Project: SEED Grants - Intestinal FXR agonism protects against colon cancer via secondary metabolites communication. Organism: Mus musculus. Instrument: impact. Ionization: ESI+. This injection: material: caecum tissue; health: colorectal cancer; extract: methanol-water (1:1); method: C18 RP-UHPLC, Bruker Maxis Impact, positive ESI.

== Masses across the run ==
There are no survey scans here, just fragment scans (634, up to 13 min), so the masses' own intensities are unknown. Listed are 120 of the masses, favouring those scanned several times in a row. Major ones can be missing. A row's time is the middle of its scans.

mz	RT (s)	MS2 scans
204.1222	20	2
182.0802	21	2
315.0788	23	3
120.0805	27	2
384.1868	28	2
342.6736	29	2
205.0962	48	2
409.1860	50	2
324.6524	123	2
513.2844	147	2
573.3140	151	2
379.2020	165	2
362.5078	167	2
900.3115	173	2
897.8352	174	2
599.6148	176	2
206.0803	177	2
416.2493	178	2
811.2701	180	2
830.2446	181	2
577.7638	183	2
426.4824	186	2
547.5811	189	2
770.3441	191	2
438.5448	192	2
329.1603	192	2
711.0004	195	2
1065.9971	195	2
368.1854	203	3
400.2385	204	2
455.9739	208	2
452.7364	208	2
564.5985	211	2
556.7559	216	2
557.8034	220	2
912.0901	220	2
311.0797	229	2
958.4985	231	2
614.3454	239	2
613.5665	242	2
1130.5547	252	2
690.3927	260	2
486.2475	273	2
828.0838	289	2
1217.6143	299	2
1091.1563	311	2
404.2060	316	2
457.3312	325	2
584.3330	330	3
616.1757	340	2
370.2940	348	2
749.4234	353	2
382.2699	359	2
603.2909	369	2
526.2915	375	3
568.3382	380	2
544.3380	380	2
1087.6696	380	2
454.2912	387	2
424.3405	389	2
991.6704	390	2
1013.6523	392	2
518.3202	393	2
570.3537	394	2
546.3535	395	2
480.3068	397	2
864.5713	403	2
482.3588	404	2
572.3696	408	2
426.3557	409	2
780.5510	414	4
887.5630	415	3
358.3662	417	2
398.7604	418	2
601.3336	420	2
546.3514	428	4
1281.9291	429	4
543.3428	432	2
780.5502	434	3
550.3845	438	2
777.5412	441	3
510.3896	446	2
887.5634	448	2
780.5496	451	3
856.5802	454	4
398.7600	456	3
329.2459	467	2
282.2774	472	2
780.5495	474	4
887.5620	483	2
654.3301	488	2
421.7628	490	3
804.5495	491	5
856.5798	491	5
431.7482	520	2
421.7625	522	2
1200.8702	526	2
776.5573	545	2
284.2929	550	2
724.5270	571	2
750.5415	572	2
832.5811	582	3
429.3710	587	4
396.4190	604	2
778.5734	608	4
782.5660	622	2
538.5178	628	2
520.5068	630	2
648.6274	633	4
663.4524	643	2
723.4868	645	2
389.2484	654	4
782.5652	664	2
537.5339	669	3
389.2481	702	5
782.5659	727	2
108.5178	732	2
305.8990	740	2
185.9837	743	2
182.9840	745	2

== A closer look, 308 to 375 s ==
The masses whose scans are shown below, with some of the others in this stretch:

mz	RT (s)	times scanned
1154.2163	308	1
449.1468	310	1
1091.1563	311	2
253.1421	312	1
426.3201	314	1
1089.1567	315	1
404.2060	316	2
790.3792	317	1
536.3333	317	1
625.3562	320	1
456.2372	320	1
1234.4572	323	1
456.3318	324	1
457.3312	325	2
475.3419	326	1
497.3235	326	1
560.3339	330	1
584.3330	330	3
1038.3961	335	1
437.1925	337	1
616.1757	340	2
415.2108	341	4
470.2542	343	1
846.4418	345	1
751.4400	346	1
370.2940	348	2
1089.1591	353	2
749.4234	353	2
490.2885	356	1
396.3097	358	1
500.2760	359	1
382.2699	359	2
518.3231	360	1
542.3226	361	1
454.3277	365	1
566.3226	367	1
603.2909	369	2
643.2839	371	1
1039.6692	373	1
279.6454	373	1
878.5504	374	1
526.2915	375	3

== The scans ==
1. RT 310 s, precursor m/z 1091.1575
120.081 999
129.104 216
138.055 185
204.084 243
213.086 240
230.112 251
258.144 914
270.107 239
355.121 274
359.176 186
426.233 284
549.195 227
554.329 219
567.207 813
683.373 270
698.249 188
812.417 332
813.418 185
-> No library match. No confident formula. Small ions: 138.055 C7H8NO2+, 120.081 C8H10N+.

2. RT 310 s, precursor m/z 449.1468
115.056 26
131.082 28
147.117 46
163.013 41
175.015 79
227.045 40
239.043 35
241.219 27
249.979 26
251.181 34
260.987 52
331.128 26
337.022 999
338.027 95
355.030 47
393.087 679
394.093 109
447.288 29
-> Tentatively CC(C)(C)c1ccc(OP2(=O)OCC3(COP(=O)(O)OC3)CO2)c(C(C)(C)C)c1 (C19H30O8P2, [M+H]+). Confidence 0.52.
Annotated peaks:
393.087: C15H23O8P2+ loss of C4H8
337.022: C11H15O8P2+
175.015: C6H8O4P+
147.117: C11H15+
Ranked candidates for C19H30O8P2 [M+H]+:
CC(C)(C)c1ccc(OP2(=O)OCC3(COP(=O)(O)OC3)CO2)c(C(C)(C)C)c1, p=52%
not listed, p=48%

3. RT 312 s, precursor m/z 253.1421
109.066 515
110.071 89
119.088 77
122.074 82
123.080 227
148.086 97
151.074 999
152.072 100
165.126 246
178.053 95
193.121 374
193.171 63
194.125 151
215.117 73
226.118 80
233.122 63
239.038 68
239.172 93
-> Best ion formula, uncertain: C14H21O4+. Confidence 0.88.
Annotated peaks:
193.121: C12H17O2+ loss of C2H4O2
151.074: C9H11O2+
123.080: C8H11O+

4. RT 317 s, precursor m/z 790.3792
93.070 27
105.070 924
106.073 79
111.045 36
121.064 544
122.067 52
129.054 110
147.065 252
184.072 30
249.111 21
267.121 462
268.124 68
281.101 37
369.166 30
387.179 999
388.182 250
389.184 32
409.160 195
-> Best ion formula, uncertain: C44H56NO12+. Another ion of the same compound would help confirm this. Confidence 0.56.
Annotated peaks:
387.179: C22H27O6+
267.121: C14H19O5+
147.065: C6H11O4+
129.054: C6H9O3+
121.064: C8H9O+
105.070: C8H9+

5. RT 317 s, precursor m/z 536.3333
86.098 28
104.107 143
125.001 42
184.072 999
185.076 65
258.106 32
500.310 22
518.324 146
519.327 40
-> A weak lead: LPC 18:2;O, C26H50NO8P, [M+H]+. Confidence 0.93.
Annotated peaks:
518.324: C26H49NO7P+ loss of H2O
184.072: C5H15NO4P+
104.107: C5H14NO+

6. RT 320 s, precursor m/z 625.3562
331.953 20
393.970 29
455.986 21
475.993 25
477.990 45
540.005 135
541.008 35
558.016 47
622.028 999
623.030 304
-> Best ion formula, uncertain: C32H54N2O8P+. Another ion of the same compound would help confirm this. Some main peaks are unassigned, so the spectrum may be mixed.

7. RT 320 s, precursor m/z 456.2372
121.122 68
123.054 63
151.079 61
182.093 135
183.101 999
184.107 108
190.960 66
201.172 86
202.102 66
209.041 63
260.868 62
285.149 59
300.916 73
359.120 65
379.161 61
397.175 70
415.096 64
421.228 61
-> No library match. No confident formula.

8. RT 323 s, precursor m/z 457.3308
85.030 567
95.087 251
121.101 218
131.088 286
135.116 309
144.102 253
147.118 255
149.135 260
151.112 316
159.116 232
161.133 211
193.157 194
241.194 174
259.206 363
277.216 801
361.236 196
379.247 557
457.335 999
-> Ion formula C29H45O4+; adduct and structure open. This scan alone may not settle the call.

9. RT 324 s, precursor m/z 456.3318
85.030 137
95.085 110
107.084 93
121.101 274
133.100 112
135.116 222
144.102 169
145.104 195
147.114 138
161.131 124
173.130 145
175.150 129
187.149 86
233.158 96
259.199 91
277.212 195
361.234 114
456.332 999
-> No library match. No confident formula. Small ions: 144.102 C7H14NO2+, 135.116 C10H15+, 133.100 C10H13+, 121.101 C9H13+, 95.085 C7H11+.

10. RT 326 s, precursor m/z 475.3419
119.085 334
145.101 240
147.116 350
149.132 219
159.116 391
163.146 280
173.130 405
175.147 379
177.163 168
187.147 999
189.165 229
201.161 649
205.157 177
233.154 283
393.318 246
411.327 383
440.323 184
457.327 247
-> Ion C29H47O5+, likely [M+H]+ of C29H46O5; structure open.

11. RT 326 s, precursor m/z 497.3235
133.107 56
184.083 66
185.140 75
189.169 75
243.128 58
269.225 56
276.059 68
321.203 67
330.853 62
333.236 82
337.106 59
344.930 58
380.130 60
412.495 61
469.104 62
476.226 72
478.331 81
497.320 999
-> Appears at about the same time as scan 10, and together they fit one molecule, C29H46O5, as [M+H]+ there and [M+Na]+ here. That would make the ion C29H46NaO5+.

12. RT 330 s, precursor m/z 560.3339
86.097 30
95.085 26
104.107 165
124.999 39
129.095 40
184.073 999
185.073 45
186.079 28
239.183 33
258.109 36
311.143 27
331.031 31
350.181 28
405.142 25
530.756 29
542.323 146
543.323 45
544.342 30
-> Ion C28H51NO8P+, likely [M+H]+ of C28H50NO8P; structure open. Confidence 0.94. Class: Glycerophospholipids.
Annotated peaks:
542.323: C28H49NO7P+ loss of H2O
184.073: C5H15NO4P+
104.107: C5H14NO+

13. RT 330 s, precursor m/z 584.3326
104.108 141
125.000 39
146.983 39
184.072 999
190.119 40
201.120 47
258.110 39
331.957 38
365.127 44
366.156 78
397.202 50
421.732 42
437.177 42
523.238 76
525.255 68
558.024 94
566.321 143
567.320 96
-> A weak lead: PC 22:5, C30H50NO8P, [M+H]+. Confidence 0.61.
Annotated peaks:
566.321: C30H49NO7P+ loss of H2O
184.072: C5H15NO4P+

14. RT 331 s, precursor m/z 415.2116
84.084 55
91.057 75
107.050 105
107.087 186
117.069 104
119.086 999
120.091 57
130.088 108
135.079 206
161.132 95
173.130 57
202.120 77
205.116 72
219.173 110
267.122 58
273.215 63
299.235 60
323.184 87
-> Best ion formula, uncertain: C24H31O6+. Confidence 0.54.
Annotated peaks:
323.184: C18H27O5+ loss of C6H4O
299.235: C21H31O+
267.122: C14H19O5+
219.173: C15H23O+
161.132: C12H17+
135.079: C9H11O+
119.086: C9H11+
117.069: C9H9+

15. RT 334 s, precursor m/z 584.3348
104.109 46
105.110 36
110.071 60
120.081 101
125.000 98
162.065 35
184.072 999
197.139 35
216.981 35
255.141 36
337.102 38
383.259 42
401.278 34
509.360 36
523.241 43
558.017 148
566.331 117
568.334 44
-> A weak lead: PC 22:5, C30H50NO8P, [M+H]+. This scan alone may not settle the call. Confidence 0.57.
Annotated peaks:
184.072: C5H15NO4P+
125.000: C2H6O4P+
120.081: C8H10N+

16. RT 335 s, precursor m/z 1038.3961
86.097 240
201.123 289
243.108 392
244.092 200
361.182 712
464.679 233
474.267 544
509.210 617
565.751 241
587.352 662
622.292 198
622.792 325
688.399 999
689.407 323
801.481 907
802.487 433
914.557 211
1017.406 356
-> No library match. No confident formula. Small ions: 86.097 C5H12N+.

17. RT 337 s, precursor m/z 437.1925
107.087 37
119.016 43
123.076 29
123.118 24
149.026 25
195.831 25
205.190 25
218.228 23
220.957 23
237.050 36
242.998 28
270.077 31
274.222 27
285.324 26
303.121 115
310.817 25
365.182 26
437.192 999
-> Best ion formula, uncertain: C24H30NaO6+. This scan alone may not settle the call.

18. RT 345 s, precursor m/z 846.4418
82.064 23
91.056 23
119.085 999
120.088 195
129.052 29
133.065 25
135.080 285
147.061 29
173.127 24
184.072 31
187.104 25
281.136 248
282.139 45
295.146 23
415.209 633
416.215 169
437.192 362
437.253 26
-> Ion C48H64NO12+, likely [2M+NH4]+ of C24H30O6; structure open. Another ion of the same compound would help confirm this. Confidence 0.73.
Annotated peaks:
415.209: C24H31O6+
281.136: C15H21O5+
135.080: C9H11O+
119.085: C9H11+

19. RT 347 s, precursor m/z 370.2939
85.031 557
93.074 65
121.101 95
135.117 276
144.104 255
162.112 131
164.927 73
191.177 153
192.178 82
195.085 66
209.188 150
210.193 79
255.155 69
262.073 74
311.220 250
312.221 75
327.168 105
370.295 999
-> Ion formula C21H40NO4+; adduct and structure open.

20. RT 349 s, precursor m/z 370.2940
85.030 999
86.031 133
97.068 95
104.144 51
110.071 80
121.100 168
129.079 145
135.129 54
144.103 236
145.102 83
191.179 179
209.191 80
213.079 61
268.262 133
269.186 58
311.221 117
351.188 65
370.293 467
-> Ion formula C21H40NO4+; adduct and structure open.

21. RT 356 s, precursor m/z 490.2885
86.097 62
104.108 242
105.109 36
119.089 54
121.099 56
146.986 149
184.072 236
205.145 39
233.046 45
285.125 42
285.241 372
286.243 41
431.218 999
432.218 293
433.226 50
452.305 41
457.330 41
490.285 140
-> A weak lead: LPC 14:0, C22H46NO7P, [M+Na]+. Confidence 0.66.
Annotated peaks:
490.285: precursor
431.218: C19H37NaO7P+ loss of C3H9N
285.241: C17H33O3+

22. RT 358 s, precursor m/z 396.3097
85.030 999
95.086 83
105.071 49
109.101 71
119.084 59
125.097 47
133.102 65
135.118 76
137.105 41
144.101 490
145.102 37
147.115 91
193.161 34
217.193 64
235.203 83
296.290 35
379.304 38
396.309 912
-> Ion formula C23H42NO4+; adduct and structure open. This scan alone may not settle the call.

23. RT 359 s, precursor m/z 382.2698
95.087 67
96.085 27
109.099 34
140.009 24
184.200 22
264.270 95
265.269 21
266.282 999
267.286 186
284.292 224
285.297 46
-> Ion formula C18H41NO5P+; adduct and structure open.

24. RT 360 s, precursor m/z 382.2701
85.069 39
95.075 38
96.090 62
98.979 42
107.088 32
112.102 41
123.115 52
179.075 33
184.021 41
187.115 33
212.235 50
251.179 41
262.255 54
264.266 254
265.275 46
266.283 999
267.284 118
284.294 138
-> Ion formula C18H41NO5P+; adduct and structure open.

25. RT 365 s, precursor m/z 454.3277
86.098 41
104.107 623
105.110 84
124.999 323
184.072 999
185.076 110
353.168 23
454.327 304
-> Probably LPC O-14:0, C22H48NO6P, as [M+H]+. Confidence 0.78.
Annotated peaks:
454.327: precursor
184.072: C5H15NO4P+
124.999: C2H6O4P+
104.107: C5H14NO+

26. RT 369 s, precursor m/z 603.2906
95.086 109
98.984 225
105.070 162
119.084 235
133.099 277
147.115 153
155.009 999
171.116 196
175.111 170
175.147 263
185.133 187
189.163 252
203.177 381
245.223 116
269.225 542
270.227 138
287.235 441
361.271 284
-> Best ion formula, uncertain: C29H48O11P+. Confidence 0.73.
Annotated peaks:
361.271: C23H37O3+
287.235: C20H31O+
269.225: C20H29+
189.163: C14H21+
175.147: C13H19+
175.111: C12H15O+
171.116: C13H15+
119.084: C9H11+
105.070: C8H9+
98.984: H4O4P+
95.086: C7H11+

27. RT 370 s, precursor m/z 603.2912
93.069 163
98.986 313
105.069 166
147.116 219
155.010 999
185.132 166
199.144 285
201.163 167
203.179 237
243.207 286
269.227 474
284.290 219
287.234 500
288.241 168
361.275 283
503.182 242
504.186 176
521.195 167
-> Best ion formula, uncertain: C34H44NaO8+. Confidence 0.52.
Annotated peaks:
287.234: C18H32NaO+
203.179: C15H23+
201.163: C15H21+
185.132: C14H17+
147.116: C11H15+
105.069: C8H9+
93.069: C7H9+

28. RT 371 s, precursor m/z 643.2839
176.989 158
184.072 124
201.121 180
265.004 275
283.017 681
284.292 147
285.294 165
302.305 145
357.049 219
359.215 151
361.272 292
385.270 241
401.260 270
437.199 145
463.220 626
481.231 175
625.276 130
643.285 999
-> A weak lead: LPI 20:4, C29H49O12P, [M+Na]+. Confidence 0.56.
Annotated peaks:
643.285: precursor
625.276: C29H47NaO11P+ loss of H2O
481.231: C23H39NaO7P+
463.220: C23H37NaO6P+
283.017: C6H13NaO9P+

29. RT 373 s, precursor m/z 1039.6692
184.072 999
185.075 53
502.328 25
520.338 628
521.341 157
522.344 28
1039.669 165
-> Best ion formula, uncertain: C52H101N2O14P2+. Confidence 0.78. Class: Glycerophospholipids.
Annotated peaks:
1039.669: precursor
184.072: C5H15NO4P+

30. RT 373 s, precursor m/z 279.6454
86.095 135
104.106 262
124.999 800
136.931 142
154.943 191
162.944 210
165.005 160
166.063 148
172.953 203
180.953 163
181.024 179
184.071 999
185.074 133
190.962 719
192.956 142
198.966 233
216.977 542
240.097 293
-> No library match. No confident formula.

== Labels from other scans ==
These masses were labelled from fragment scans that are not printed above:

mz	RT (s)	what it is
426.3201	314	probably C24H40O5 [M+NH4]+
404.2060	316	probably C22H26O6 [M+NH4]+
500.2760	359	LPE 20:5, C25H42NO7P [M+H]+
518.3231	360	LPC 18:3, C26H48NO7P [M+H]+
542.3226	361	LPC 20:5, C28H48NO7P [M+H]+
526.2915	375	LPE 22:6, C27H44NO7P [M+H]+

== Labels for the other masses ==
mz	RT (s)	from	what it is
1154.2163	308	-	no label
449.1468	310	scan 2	tentatively CC(C)(C)c1ccc(OP2(=O)OCC3(COP(=O)(O)OC3)CO2)c(C(C)(C)C)c1, C19H30O8P2 [M+H]+, usually a lab contaminant
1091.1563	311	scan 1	no label
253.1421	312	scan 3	tentatively C14H21O4+
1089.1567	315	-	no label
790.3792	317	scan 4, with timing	probably [2M+NH4]+ of the molecule that gives 404.2060 (C22H26O6)
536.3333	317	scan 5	tentatively LPC 18:2;O, C26H50NO8P [M+H]+
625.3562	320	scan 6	tentatively C32H54N2O8P+ (the spectrum may be mixed)
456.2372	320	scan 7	no label
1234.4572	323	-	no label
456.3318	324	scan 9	no label
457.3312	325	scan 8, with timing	probably [M+H-H2O]+ of the molecule that gives 475.3419 (C29H46O5)
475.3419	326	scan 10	probably C29H46O5 [M+H]+
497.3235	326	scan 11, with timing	probably [M+Na]+ of the molecule that gives 475.3419 (C29H46O5)
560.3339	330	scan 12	probably C28H50NO8P [M+H]+
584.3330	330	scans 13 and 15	tentatively PC 22:5, C30H50NO8P [M+H]+
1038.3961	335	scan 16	no label
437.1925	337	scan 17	tentatively C24H30NaO6+
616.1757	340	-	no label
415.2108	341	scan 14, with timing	probably [M+H]+ of the molecule that gives 846.4418 (C24H30O6)
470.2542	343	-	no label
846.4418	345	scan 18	probably C24H30O6 [2M+NH4]+
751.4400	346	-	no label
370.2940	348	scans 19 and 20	probably C21H40NO4+
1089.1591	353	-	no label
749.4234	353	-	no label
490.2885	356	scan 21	tentatively LPC 14:0, C22H46NO7P [M+Na]+
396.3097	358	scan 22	probably C23H42NO4+
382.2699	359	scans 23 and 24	probably C18H41NO5P+
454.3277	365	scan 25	likely LPC O-14:0, C22H48NO6P [M+H]+
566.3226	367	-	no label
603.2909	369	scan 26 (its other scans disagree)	tentatively C29H48O11P+
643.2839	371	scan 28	tentatively LPI 20:4, C29H49O12P [M+Na]+
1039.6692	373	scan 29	tentatively C52H101N2O14P2+
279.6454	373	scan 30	no label
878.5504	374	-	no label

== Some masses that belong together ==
- At 316 s, 2 masses probably come from one molecule, C22H26O6: 404.2060 [M+NH4]+ and 790.3792 [2M+NH4]+.
- At 326 s, 3 masses probably come from one molecule, C29H46O5: 475.3419 [M+H]+, 497.3235 [M+Na]+ and 457.3312 [M+H-H2O]+.
- At 345 s, 2 masses probably come from one molecule, C24H30O6: 846.4418 [2M+NH4]+ and 415.2108 [M+H]+.